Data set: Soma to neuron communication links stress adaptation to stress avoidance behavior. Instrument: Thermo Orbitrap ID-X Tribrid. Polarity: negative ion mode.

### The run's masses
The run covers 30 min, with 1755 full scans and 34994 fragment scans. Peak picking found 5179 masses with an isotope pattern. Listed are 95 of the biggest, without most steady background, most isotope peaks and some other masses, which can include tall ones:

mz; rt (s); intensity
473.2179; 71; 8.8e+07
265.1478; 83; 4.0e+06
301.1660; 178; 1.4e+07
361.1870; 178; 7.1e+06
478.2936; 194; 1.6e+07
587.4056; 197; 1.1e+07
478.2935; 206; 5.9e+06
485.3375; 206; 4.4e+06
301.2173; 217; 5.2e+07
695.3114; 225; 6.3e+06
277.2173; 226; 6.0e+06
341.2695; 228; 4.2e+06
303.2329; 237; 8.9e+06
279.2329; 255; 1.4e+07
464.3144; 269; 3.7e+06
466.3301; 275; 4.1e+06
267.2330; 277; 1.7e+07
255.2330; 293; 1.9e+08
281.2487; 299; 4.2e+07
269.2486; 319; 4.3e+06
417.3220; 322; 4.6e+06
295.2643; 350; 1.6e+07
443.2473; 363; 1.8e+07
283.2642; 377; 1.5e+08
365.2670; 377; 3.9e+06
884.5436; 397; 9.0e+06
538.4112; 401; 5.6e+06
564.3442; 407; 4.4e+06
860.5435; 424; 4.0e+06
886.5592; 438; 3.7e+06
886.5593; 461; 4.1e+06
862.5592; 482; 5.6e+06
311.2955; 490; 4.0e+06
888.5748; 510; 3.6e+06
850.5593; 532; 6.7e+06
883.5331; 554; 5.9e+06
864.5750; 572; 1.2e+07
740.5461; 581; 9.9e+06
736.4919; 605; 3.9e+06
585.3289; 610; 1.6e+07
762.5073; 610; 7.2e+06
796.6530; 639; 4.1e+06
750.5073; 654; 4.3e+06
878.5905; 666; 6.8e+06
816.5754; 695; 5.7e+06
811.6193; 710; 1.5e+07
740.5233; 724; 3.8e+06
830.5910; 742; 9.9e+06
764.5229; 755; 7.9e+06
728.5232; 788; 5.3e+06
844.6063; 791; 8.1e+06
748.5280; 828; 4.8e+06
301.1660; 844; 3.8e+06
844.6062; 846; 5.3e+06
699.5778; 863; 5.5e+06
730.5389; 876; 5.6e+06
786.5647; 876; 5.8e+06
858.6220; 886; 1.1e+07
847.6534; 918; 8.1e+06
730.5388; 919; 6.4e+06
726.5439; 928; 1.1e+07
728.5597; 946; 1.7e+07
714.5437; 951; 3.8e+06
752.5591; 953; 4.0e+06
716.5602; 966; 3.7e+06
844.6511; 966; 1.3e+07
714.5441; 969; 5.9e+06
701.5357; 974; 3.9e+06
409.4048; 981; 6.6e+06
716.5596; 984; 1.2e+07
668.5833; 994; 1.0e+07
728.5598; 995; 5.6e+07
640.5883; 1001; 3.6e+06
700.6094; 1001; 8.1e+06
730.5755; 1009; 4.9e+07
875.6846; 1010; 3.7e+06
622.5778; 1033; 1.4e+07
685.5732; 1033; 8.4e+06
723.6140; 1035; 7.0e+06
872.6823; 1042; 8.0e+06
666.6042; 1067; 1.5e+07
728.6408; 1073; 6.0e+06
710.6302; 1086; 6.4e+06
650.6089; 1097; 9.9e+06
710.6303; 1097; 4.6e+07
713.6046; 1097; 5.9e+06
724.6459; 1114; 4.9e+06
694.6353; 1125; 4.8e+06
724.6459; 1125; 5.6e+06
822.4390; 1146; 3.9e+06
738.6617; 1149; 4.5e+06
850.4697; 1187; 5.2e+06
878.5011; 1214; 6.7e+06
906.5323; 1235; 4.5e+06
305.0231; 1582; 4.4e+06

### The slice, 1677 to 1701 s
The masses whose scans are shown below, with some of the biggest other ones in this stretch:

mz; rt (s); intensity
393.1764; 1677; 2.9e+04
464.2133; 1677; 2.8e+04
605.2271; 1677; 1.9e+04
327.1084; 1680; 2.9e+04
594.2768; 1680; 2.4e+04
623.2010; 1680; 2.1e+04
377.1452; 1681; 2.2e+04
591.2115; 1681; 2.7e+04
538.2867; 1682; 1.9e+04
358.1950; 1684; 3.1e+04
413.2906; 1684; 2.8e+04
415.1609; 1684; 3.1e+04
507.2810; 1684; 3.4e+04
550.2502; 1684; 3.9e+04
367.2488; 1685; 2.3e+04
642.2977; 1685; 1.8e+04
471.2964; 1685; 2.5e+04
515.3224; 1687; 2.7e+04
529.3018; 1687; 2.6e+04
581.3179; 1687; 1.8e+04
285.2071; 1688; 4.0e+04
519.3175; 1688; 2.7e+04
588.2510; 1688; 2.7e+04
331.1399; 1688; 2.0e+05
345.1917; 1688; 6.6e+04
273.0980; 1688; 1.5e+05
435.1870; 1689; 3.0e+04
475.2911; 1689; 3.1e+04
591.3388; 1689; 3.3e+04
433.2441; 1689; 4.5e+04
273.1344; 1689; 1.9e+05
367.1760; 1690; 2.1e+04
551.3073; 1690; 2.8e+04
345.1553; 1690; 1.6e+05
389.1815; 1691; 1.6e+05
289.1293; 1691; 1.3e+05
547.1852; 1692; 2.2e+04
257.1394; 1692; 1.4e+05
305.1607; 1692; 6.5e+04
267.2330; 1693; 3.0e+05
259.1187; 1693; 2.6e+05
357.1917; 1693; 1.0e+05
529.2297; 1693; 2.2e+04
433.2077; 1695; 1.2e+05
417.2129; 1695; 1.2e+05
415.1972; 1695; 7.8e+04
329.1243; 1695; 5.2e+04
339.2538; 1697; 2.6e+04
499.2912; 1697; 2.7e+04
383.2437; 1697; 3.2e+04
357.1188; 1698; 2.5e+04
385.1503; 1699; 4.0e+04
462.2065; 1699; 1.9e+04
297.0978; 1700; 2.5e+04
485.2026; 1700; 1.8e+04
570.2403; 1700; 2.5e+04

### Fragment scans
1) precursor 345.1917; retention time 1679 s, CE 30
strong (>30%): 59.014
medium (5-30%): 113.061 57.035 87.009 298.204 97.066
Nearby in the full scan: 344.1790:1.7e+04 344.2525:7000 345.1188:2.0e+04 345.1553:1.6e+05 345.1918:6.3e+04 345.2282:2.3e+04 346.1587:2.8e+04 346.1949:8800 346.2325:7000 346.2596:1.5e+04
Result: The ion is C17H29O7-. Estimated probability 0.98.
Peaks: 57.035 = C3H5O-; 59.014 = C2H3O2-; 87.009 = C3H3O3-; 97.066 = C6H9O-; 113.061 = C6H9O2-

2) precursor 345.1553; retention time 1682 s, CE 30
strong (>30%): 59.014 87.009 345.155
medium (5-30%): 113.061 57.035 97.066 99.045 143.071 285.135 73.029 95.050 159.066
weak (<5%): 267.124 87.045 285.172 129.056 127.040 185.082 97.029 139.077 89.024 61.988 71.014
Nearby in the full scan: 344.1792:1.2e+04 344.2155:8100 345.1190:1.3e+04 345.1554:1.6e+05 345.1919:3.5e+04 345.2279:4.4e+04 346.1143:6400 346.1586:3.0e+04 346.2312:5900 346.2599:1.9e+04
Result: The ion is C16H25O8-. Estimated probability 0.99.
Peaks: 57.035 = C3H5O-; 59.014 = C2H3O2-; 73.029 = C3H5O2-; 87.009 = C3H3O3-; 87.045 = C4H7O2-; 95.050 = C6H7O-; 97.066 = C6H9O-; 99.045 = C5H7O2-; 113.061 = C6H9O2-; 143.071 = C7H11O3-; 159.066 = C7H11O4-; 267.124 = C14H19O5- (C2H6O3 lost); 345.155 = C16H25O8- precursor

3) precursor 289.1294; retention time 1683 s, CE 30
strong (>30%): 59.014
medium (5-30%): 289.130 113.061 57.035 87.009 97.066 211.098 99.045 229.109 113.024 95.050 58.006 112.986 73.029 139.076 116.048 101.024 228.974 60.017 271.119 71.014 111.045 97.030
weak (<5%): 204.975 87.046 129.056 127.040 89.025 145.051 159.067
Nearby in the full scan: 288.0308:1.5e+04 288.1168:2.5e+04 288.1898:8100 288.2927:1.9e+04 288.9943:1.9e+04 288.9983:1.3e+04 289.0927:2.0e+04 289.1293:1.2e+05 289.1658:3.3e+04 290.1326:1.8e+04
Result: The ion is C13H21O7-. Estimated probability 0.97.
Peaks: 57.035 = C3H5O-; 59.014 = C2H3O2-; 71.014 = C3H3O2-; 73.029 = C3H5O2-; 87.009 = C3H3O3-; 87.046 = C4H7O2-; 95.050 = C6H7O-; 97.030 = C5H5O2-; 97.066 = C6H9O-; 99.045 = C5H7O2-; 101.024 = C4H5O3-; 111.045 = C6H7O2-; 113.024 = C5H5O3-; 113.061 = C6H9O2-; 127.040 = C6H7O3-; 129.056 = C6H9O3-; 139.076 = C8H11O2-; 211.098 = C11H15O4- (C2H6O3 lost); 229.109 = C11H17O5- (C2H4O2 lost); 271.119 = C13H19O6- (H2O lost); 289.130 = C13H21O7- precursor

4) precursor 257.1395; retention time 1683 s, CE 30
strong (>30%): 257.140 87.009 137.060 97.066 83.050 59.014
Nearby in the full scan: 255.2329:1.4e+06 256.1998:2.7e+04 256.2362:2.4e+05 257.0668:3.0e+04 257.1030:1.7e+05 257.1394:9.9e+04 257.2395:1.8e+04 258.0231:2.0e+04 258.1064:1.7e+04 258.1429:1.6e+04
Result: The ion is C13H21O5-. Estimated probability 0.99.
Peaks: 59.014 = C2H3O2-; 83.050 = C5H7O-; 87.009 = C3H3O3-; 97.066 = C6H9O-; 137.060 = C8H9O2-; 257.140 = C13H21O5- precursor

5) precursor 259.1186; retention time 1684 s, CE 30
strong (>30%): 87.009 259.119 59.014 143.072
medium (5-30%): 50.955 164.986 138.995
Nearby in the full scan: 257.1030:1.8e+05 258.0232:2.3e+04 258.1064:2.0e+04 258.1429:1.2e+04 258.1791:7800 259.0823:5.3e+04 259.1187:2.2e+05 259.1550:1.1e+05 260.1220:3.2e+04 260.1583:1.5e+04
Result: The ion is C12H19O6-. Estimated probability 0.99.
Peaks: 59.014 = C2H3O2-; 87.009 = C3H3O3-; 143.072 = C7H11O3-; 259.119 = C12H19O6- precursor

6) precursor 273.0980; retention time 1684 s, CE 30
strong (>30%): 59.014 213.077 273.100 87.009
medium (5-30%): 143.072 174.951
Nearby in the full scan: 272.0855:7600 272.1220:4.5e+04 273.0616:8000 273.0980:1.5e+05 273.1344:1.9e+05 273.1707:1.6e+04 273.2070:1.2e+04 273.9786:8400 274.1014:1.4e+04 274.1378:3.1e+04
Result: The ion is C12H17O7-. Estimated probability 0.99.
Peaks: 59.014 = C2H3O2-; 87.009 = C3H3O3-; 143.072 = C7H11O3-; 213.077 = C10H13O5- (C2H4O2 lost); 273.100 = C12H17O7- precursor

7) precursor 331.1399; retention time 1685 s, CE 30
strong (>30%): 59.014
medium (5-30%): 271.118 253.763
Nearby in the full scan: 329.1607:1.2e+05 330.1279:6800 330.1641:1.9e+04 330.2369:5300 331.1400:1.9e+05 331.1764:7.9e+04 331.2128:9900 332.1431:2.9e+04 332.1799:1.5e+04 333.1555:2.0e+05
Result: The ion is C15H23O8-. Estimated probability 0.95.
Peaks: 59.014 = C2H3O2-; 271.118 = C13H19O6- (C2H4O2 lost)

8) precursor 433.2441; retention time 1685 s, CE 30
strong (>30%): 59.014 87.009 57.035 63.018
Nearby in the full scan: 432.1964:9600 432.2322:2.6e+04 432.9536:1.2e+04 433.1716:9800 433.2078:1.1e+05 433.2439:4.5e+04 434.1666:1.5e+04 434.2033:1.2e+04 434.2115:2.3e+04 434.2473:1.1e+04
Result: The ion is C21H37O9-. Estimated probability 0.91.
Peaks: 57.035 = C3H5O-; 59.014 = C2H3O2-; 87.009 = C3H3O3-

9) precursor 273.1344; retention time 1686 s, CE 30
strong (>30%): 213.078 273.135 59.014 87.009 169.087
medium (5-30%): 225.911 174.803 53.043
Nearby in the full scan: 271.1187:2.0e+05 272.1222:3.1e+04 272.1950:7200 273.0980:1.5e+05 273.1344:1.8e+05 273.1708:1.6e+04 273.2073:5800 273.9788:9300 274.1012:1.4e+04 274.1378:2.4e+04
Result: The ion is C13H21O6-. Estimated probability 0.99.
Peaks: 59.014 = C2H3O2-; 87.009 = C3H3O3-; 169.087 = C9H13O3-; 213.078 = C10H13O5- (C3H8O lost); 273.135 = C13H21O6- precursor

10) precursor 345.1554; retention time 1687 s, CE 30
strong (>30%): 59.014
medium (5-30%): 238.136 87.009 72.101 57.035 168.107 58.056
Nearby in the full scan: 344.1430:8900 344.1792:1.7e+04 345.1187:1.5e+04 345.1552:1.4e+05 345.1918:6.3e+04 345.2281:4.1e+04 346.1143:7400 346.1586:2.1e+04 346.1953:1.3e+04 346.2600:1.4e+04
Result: The ion is C16H25O8-. Estimated probability 0.97.
Peaks: 57.035 = C3H5O-; 59.014 = C2H3O2-; 87.009 = C3H3O3-

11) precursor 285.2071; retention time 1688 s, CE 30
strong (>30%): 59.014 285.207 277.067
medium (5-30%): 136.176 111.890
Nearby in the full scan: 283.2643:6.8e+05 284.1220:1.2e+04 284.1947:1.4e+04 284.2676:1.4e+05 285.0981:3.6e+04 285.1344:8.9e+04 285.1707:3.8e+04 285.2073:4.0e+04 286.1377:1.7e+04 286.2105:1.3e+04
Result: The ion is C16H29O4-. Estimated probability 0.91.
Peaks: 59.014 = C2H3O2-; 285.207 = C16H29O4- precursor

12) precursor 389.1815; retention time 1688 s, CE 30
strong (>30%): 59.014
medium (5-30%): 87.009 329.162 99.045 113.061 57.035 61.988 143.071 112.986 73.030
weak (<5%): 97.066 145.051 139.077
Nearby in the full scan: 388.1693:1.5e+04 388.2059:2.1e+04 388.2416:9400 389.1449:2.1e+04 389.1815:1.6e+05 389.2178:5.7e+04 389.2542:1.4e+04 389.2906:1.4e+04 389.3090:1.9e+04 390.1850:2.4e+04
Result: The ion is C18H29O9-. Estimated probability 1.00.
Peaks: 57.035 = C3H5O-; 59.014 = C2H3O2-; 73.030 = C3H5O2-; 87.009 = C3H3O3-; 97.066 = C6H9O-; 99.045 = C5H7O2-; 113.061 = C6H9O2-; 143.071 = C7H11O3-; 145.051 = C6H9O4-

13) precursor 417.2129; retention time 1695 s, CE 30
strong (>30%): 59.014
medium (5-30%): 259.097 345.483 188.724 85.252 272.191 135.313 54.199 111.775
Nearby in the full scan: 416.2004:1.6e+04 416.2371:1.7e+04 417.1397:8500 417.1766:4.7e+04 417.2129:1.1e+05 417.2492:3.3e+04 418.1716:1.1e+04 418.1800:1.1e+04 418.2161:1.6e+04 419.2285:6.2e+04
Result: The ion is C20H33O9-. This scan alone may not settle the call. Some main peaks are unassigned, so the spectrum may be mixed.

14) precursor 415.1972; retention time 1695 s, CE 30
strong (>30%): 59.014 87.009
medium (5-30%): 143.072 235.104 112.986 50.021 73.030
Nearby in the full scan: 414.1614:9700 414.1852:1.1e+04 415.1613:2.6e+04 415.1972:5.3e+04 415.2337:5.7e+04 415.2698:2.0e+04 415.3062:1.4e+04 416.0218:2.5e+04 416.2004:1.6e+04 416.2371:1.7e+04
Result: Ion formula probably C20H31O9-. Estimated probability 0.71. The spectrum may be mixed.
Peaks: 59.014 = C2H3O2-; 73.030 = C3H5O2-; 87.009 = C3H3O3-; 143.072 = C7H11O3-

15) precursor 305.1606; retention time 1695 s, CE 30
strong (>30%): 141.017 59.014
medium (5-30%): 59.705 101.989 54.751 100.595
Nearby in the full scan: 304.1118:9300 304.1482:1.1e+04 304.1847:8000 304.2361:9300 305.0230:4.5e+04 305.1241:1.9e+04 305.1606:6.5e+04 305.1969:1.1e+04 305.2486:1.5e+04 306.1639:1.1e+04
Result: Ion formula probably C14H25O7-. This scan alone may not settle the call. Some main peaks are unassigned, so the spectrum may be mixed. The spectrum may be mixed.

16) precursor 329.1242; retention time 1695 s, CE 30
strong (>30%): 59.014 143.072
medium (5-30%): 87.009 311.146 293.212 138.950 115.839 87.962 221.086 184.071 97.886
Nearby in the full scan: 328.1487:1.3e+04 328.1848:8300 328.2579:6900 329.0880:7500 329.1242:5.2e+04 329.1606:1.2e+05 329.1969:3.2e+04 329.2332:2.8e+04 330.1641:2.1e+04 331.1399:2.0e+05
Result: Ion formula probably C15H21O8-. This scan alone may not settle the call. Estimated probability 0.90. The spectrum may be mixed.
Peaks: 59.014 = C2H3O2-; 87.009 = C3H3O3-; 143.072 = C7H11O3-

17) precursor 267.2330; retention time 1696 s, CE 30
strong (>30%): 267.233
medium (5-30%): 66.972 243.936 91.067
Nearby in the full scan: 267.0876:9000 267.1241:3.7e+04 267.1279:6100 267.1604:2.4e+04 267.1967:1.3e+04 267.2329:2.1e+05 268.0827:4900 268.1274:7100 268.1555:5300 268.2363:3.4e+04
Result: The ion is C17H31O2-. This scan alone may not settle the call.

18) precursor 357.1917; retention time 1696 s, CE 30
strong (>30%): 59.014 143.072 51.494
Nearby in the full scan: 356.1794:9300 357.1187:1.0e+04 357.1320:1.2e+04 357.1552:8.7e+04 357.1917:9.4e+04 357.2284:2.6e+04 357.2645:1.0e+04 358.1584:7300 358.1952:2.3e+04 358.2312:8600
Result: Ion formula probably C18H29O7-. Estimated probability 0.53. The spectrum may be mixed.
Peaks: 59.014 = C2H3O2-; 143.072 = C7H11O3-

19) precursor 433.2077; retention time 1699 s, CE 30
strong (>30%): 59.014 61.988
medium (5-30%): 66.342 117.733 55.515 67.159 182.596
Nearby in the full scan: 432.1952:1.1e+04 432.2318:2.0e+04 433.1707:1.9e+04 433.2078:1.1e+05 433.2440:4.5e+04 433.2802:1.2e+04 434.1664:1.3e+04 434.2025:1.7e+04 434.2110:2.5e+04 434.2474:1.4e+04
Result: Ion formula probably C20H33O10-. This scan alone may not settle the call. Some main peaks are unassigned, so the spectrum may be mixed.

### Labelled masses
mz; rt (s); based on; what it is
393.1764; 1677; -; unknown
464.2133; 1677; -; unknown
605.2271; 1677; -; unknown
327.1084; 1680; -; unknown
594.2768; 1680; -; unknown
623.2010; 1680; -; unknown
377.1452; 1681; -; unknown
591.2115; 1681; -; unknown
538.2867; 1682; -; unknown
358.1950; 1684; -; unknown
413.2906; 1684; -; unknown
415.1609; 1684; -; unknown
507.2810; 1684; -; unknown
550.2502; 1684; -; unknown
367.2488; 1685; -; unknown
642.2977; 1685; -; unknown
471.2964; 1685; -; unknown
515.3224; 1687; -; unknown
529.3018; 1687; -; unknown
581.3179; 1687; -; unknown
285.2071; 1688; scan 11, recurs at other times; C16H29O4- (perhaps background, or a peak's tail)
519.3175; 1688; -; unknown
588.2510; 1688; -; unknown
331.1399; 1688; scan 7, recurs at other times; C15H23O8- (perhaps background, or a peak's tail)
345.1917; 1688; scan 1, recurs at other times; C17H29O7- (perhaps background, or a peak's tail)
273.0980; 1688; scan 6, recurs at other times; C12H17O7- (perhaps background, or a peak's tail)
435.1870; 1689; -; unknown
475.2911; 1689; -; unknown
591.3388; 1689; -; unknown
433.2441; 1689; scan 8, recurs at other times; C21H37O9- (perhaps background, or a peak's tail)
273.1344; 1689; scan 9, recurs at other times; C13H21O6- (perhaps background, or a peak's tail)
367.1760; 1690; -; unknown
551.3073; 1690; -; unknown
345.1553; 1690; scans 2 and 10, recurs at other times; C16H25O8- (perhaps background, or a peak's tail)
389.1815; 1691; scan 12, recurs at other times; C18H29O9- (perhaps background, or a peak's tail)
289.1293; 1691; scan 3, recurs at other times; C13H21O7- (perhaps background, or a peak's tail)
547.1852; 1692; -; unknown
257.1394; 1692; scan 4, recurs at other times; C13H21O5- (perhaps background, or a peak's tail)
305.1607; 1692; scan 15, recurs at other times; tentatively C14H25O7- (the spectrum may be mixed) (perhaps background, or a peak's tail)
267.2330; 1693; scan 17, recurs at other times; probably C17H31O2- (perhaps background, or a peak's tail)
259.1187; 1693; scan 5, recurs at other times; C12H19O6- (perhaps background, or a peak's tail)
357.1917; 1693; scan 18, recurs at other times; tentatively C18H29O7- (the spectrum may be mixed) (perhaps background, or a peak's tail)
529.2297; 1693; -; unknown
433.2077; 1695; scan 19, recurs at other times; tentatively C20H33O10- (the spectrum may be mixed) (perhaps background, or a peak's tail)
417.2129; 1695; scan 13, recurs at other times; probably C20H33O9- (the spectrum may be mixed) (perhaps background, or a peak's tail)
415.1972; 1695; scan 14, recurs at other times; tentatively C20H31O9- (the spectrum may be mixed) (perhaps background, or a peak's tail)
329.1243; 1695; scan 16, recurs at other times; tentatively C15H21O8- (the spectrum may be mixed) (perhaps background, or a peak's tail)
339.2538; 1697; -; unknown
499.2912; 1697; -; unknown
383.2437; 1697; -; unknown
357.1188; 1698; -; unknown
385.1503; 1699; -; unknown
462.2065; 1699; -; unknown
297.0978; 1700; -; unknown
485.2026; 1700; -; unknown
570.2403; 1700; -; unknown